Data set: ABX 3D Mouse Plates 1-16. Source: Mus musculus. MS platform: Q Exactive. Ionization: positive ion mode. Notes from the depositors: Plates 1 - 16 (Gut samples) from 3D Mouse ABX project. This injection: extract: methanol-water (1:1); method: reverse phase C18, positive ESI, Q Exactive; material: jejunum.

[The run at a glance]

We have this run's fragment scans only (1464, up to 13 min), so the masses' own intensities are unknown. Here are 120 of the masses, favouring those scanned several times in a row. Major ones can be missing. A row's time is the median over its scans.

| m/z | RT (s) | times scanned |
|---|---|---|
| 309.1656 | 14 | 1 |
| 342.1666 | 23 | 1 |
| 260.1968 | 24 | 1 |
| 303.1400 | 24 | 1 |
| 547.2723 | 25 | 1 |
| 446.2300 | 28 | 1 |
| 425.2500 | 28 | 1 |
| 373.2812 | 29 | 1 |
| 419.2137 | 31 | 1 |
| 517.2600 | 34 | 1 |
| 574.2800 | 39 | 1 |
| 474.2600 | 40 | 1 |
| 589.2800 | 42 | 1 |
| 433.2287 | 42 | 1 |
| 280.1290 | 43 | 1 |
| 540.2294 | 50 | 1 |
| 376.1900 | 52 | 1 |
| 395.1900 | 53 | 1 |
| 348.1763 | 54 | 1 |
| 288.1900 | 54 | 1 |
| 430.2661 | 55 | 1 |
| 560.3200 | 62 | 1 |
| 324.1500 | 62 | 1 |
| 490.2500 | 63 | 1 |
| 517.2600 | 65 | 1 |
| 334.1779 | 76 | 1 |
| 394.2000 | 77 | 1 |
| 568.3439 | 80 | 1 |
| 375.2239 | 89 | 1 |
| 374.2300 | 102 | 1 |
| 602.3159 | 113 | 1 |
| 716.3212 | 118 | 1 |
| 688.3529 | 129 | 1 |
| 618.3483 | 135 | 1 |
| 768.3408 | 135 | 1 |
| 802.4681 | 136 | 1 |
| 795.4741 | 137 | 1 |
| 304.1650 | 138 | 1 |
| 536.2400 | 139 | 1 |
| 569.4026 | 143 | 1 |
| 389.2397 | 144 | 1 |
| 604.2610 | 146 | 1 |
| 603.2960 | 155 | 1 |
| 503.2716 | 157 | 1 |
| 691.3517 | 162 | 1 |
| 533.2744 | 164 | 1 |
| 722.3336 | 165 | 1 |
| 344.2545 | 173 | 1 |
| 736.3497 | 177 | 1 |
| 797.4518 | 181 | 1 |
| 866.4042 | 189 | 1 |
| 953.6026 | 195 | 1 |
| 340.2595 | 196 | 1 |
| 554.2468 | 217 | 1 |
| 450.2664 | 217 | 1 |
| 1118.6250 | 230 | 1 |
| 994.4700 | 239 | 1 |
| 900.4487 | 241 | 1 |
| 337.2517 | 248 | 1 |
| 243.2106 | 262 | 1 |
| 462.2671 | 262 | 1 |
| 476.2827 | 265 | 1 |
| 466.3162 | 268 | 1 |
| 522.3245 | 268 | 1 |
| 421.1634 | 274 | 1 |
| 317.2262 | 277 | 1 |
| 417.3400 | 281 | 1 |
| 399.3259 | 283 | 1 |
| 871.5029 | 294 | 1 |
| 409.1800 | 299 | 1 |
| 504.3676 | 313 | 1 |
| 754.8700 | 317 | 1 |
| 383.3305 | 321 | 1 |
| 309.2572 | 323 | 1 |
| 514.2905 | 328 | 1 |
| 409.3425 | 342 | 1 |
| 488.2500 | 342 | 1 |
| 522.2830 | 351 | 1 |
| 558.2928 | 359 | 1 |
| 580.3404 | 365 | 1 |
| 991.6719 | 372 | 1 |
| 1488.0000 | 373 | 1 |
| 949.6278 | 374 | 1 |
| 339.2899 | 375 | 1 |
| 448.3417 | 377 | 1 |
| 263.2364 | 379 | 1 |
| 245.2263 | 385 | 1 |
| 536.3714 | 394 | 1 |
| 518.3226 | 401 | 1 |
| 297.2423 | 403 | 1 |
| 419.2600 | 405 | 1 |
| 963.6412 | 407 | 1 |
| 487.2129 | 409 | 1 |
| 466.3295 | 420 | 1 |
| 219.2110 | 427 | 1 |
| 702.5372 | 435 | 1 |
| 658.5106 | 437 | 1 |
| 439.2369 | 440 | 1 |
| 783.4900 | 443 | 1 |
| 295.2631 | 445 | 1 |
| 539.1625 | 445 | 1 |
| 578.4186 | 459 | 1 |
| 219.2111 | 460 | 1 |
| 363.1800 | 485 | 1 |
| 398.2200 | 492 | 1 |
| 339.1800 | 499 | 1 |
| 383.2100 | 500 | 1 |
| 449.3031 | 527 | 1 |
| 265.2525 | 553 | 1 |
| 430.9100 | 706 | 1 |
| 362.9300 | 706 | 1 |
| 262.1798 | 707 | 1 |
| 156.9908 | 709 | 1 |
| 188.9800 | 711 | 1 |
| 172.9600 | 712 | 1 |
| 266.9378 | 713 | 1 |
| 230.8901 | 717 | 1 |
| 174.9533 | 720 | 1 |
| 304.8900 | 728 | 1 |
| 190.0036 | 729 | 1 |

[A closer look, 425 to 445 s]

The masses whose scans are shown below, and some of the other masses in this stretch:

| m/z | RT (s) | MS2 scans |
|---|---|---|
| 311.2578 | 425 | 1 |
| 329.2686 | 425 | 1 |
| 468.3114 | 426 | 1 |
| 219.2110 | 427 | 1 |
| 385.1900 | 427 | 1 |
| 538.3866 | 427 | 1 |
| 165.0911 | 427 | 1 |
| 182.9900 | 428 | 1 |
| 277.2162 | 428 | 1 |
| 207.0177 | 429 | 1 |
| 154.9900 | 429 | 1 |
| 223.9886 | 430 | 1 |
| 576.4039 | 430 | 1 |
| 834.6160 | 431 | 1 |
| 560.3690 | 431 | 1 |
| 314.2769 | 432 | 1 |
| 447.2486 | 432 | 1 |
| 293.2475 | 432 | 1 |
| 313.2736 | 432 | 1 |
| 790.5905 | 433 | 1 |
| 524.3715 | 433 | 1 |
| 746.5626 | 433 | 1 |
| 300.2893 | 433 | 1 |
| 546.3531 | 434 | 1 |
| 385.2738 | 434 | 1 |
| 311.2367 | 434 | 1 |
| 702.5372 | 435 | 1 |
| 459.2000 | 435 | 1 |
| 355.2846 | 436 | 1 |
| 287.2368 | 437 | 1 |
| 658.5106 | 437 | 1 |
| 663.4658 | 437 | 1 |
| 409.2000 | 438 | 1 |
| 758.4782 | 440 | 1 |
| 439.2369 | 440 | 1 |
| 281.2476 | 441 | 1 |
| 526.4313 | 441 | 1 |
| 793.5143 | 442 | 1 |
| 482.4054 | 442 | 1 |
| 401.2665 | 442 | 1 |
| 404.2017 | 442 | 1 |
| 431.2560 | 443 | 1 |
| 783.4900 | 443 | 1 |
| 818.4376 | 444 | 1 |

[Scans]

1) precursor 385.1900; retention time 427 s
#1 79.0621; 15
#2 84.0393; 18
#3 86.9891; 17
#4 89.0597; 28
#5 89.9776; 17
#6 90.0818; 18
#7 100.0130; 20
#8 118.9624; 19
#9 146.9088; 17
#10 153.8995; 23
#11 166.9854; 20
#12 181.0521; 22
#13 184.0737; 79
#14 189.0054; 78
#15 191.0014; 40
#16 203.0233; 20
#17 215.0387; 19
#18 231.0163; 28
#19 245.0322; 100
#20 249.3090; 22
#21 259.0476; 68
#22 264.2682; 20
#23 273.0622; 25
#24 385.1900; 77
Likely metal adduct ion. This scan alone may not settle the call.

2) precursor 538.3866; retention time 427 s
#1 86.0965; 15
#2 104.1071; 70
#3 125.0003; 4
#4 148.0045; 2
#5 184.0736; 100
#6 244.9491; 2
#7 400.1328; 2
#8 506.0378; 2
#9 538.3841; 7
lysophosphatidylcholine; LPC 19:0; C27H56NO7P; [M+H]+.

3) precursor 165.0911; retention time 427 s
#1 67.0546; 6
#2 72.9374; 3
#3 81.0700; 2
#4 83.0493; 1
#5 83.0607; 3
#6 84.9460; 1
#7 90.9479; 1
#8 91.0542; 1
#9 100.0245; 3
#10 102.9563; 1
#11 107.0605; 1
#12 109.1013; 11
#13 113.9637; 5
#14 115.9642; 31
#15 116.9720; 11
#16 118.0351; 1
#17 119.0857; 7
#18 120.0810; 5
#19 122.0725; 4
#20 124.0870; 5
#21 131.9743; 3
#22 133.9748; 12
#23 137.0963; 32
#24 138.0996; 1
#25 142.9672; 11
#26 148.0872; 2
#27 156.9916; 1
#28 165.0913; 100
Precursor loses CO to 137.0963, CH2O2 to 119.0857. By mass alone: 137.0963 C9H13O+, 124.0870 C6H10N3+, 119.0857 C9H11+, 109.1013 C8H13+, 67.0546 C5H7+.

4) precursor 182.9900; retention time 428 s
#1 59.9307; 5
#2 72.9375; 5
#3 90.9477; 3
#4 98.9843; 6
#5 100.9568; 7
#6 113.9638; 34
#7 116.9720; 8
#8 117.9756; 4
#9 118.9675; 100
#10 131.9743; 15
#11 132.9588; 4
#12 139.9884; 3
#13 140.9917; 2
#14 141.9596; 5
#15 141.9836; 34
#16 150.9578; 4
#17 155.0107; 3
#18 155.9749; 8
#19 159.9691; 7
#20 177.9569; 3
Likely inorganic or metal-containing ion.

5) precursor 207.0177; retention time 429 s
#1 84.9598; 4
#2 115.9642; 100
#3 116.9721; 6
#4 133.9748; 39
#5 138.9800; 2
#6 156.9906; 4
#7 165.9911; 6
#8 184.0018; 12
Likely inorganic or metal-containing ion. This scan alone may not settle the call.

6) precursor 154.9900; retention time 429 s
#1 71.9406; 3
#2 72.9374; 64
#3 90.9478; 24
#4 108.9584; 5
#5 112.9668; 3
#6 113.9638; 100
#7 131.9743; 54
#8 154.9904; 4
Likely inorganic or metal-containing ion.

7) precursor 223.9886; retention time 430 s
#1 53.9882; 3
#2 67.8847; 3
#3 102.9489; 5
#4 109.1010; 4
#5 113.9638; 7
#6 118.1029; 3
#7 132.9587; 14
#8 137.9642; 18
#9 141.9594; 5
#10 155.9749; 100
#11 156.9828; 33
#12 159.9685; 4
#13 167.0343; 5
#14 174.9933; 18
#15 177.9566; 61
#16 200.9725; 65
Likely inorganic or metal-containing ion.

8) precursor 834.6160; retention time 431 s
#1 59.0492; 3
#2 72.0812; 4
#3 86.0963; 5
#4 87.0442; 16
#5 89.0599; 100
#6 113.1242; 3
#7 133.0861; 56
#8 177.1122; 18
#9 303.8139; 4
Tentatively CCCCCCCCCCCCCOCCOCCOCCOCCOCCOCCOCCOCCOCCOCCOCCOCCOCCOCCO or a related isomer (C41H84O15, [M+NH4]+).

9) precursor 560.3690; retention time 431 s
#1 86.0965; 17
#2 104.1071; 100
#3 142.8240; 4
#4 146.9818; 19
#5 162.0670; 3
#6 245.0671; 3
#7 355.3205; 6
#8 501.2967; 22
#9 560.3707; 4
Comes out with scan 2, and the two masses fit one molecule, C27H56NO7P, as [M+H]+ there and [M+Na]+ here. Probably LPC 19:0, C27H56NO7P, as [M+Na]+.

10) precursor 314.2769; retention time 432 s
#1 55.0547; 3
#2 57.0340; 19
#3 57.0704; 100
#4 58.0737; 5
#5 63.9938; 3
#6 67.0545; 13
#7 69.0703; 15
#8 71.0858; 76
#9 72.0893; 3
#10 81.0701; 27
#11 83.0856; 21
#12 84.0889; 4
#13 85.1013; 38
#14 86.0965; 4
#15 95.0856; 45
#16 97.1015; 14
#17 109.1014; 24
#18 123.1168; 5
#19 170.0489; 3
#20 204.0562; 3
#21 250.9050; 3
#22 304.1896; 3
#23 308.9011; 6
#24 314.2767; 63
C19H37O3+; most likely C19H36O3 as [M+H]+. No structure assigned. The selected precursor is its M+1 isotope peak.

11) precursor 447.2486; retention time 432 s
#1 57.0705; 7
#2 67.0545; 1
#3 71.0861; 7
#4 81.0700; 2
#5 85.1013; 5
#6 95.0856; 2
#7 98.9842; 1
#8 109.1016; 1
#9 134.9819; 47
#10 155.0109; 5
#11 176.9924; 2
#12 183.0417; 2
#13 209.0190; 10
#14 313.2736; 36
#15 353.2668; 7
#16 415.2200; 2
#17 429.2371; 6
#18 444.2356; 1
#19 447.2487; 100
Tentatively CCCCCCCCCCCCCCCC(=O)OCC(O)COP(=O)(O)OC or a related isomer (C20H41O7P, [M+Na]+). Class: Glycerophospholipids.

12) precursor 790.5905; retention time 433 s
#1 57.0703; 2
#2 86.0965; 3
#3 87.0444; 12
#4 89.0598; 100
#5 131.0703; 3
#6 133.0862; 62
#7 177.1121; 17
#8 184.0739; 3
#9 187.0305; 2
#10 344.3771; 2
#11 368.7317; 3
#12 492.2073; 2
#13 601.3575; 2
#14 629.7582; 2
Tentative composition C39H84NO14+.
Candidates for C39H80O14 [M+NH4]+, with the chance of each:
- CCCCCCCCCCCCCOCCOCCOCCOCCOCCOCCOCCOCCOCCOCCOCCOCCOCCO (47%)
- something else (53%)

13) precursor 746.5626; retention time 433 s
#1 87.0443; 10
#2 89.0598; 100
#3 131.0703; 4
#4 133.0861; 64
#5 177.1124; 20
C37H80NO13+; most likely C37H76O13 as [M+NH4]+. No structure assigned. Class: Organooxygen compounds.
Candidates for C37H76O13 [M+NH4]+, with the chance of each:
- CCCCCCCCCCCCCOCCOCCOCCOCCOCCOCCOCCOCCOCCOCCOCCOCCO (46%)
- CC(C)CCCCCCCCCCOCCOCCOCCOCCOCCOCCOCCOCCOCCOCCOCCOCCO (4%)
- something else (50%)

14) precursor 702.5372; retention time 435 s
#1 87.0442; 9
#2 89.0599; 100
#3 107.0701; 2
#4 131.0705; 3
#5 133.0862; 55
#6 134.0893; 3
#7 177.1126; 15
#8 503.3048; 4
C35H76NO12+; most likely C35H72O12 as [M+NH4]+. No structure assigned.
Candidates for C35H72O12 [M+NH4]+, with the chance of each:
- CCCCCCCCCCCCCOCCOCCOCCOCCOCCOCCOCCOCCOCCOCCOCCO (46%)
- CC(C)CCCCCCCCCCOCCOCCOCCOCCOCCOCCOCCOCCOCCOCCOCCO (4%)
- something else (50%)

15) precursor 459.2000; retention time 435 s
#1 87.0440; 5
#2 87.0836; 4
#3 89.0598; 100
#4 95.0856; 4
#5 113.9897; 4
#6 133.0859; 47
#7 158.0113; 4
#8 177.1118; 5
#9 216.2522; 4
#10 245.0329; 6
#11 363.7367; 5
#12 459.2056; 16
By mass alone: 133.0859 C6H13O3+, 89.0598 C4H9O2+.

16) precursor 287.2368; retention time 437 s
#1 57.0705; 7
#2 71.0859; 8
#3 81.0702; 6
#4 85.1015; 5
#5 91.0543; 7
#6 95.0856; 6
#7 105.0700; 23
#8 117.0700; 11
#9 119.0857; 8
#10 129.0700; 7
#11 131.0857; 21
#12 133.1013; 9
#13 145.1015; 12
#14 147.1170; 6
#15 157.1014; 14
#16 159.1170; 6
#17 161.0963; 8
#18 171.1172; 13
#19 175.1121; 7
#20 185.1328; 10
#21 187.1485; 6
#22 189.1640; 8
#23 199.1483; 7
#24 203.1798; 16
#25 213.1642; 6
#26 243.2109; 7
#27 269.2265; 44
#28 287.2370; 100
C20H31O+; most likely C20H32O2 as [M+H-H2O]+. No structure assigned.

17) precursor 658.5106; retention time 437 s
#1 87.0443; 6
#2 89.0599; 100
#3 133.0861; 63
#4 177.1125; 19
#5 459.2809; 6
C33H72NO11+; most likely C33H68O11 as [M+NH4]+. No structure assigned. Class: Organooxygen compounds.
Candidates for C33H68O11 [M+NH4]+, with the chance of each:
- C13-Alcohol-10-ethoxylate, CCCCCCCCCCCCCOCCOCCOCCOCCOCCOCCOCCOCCOCCOCCO (23%)
- CCCCCCCCCCCC(C)OCCOCCOCCOCCOCCOCCOCCOCCOCCOCCO (20%)
- CC(C)CCCCCCCCCCOCCOCCOCCOCCOCCOCCOCCOCCOCCOCCO (5%)
- something else (52%)

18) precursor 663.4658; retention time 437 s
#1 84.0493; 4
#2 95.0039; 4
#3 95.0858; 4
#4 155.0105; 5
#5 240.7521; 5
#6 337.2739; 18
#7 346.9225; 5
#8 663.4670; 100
Comes out with scan 17, and together they fit one molecule, C33H68O11, as [M+NH4]+ there and [M+Na]+ here. The ion is then C33H68NaO11+.

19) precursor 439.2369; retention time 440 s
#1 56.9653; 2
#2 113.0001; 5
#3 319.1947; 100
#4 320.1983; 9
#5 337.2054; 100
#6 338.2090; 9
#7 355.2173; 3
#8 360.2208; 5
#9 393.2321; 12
Ranked ion formulas (unconfirmed): C21H35N4O4S+ 0.32; C20H41O6P2+ 0.25. Precursor loses CH2O2 to 393.2321.

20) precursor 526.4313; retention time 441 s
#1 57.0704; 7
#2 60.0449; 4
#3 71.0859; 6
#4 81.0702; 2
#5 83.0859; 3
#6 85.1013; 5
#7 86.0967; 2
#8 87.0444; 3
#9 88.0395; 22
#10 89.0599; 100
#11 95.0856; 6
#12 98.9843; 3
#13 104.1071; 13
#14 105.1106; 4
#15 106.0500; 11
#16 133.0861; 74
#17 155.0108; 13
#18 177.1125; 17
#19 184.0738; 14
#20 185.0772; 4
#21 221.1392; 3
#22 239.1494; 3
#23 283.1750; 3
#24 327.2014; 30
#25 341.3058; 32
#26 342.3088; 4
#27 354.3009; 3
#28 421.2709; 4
Tentative composition C27H60NO8+.

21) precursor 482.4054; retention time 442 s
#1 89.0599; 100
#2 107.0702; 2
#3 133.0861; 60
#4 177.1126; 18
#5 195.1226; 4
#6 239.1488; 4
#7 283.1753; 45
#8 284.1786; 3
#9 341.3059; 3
C25H56NO7+; most likely C25H52O7 as [M+NH4]+. No structure assigned. Class: Organooxygen compounds.
Candidates for C25H52O7 [M+NH4]+, with the chance of each:
- CCCCCCCCCCCCCOCCOCCOCCOCCOCCOCCO (27%)
- CCCCCCCCCCCC(C)OCCOCCOCCOCCOCCOCCO (in silico) (8%)
- something else (65%)

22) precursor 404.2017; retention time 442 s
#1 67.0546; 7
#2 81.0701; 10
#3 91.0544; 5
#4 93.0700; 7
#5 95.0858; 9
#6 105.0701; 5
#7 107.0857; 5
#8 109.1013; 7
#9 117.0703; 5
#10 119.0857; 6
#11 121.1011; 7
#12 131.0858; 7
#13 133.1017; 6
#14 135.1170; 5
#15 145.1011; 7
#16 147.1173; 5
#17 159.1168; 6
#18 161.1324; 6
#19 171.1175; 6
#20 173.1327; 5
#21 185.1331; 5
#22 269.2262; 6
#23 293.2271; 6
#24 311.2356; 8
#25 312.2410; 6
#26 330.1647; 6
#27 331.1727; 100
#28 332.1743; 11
By mass alone: 131.0858 C10H11+, 121.1011 C9H13+, 109.1013 C8H13+, 95.0858 C7H11+, 81.0701 C6H9+.

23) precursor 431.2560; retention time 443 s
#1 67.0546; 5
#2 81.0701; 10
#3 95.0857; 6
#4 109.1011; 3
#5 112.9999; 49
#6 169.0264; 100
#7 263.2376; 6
Ranked ion formulas (unconfirmed): C22H40O6P+ 0.70; C24H40KO4+ 0.14; C27H36NaO3+ 0.12. The first would be C22H39O6P as [M+H]+. By mass alone: 95.0857 C7H11+, 81.0701 C6H9+, 67.0546 C5H7+.

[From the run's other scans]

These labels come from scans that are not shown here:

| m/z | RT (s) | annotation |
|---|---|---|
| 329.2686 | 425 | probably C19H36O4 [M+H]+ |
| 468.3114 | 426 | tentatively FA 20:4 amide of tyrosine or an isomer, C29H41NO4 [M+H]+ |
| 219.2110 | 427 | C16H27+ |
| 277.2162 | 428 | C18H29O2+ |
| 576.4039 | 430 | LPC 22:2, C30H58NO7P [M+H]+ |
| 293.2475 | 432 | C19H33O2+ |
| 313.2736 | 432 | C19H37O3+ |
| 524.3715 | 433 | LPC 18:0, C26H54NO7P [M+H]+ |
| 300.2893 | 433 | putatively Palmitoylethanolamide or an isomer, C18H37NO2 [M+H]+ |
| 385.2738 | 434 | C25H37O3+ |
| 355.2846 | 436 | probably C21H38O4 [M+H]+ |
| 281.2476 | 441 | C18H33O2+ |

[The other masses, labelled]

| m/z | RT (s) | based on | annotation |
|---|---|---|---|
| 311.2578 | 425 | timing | probably [M+H-H2O]+ of the molecule that gives 329.2686 (C19H36O4) |
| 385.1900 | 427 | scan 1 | probably a metal adduct ion |
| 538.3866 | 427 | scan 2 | LPC 19:0, C27H56NO7P [M+H]+ |
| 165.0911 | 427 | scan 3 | not assigned |
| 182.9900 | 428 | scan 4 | probably an inorganic or metal-containing ion |
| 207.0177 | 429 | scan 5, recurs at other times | probably an inorganic or metal-containing ion (perhaps background, or a peak's tail) |
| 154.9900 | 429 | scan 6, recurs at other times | probably an inorganic or metal-containing ion (perhaps background, or a peak's tail) |
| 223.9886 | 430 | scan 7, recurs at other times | probably an inorganic or metal-containing ion (perhaps background, or a peak's tail) |
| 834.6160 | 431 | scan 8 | tentatively CCCCCCCCCCCCCOCCOCCOCCOCCOCCOCCOCCOCCOCCOCCOCCOCCOCCOCCO or an isomer, C41H84O15 [M+NH4]+, usually a lab contaminant |
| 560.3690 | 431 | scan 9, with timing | probably [M+Na]+ of the molecule that gives 538.3866 (LPC 19:0) |
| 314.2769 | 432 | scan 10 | perhaps an isotope peak of C19H37O3+ |
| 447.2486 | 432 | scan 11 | tentatively CCCCCCCCCCCCCCCC(=O)OCC(O)COP(=O)(O)OC or an isomer, C20H41O7P [M+Na]+ |
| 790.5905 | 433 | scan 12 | tentatively C39H84NO14+ |
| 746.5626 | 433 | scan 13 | probably C37H76O13 [M+NH4]+ |
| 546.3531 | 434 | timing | probably [M+Na]+ of the molecule that gives 524.3715 (LPC 18:0) |
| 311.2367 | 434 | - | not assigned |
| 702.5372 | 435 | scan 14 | probably C35H72O12 [M+NH4]+ |
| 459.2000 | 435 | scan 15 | not assigned |
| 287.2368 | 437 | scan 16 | probably C20H32O2 [M+H-H2O]+ |
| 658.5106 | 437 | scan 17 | probably C33H68O11 [M+NH4]+ |
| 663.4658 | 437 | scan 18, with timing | probably [M+Na]+ of the molecule that gives 658.5106 (C33H68O11) |
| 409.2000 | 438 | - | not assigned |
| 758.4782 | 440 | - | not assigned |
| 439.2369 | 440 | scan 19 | not assigned |
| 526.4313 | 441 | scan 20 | tentatively C27H60NO8+ |
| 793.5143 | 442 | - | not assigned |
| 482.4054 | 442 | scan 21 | probably C25H52O7 [M+NH4]+ |
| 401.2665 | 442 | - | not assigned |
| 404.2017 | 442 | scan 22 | not assigned |
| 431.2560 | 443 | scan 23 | not assigned |
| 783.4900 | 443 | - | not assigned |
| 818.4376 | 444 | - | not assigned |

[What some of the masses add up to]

- At 425 s, 2 masses probably come from one molecule, C19H36O4: 329.2686 [M+H]+ and 311.2578 [M+H-H2O]+.
- At 427 s, 2 masses probably come from one molecule, LPC 19:0 (C27H56NO7P): 538.3866 [M+H]+ and 560.3690 [M+Na]+.
- At 433 s, 2 masses probably come from one molecule, LPC 18:0 (C26H54NO7P): 524.3715 [M+H]+ and 546.3531 [M+Na]+.
- At 437 s, 2 masses probably come from one molecule, C33H68O11: 658.5106 [M+NH4]+ and 663.4658 [M+Na]+.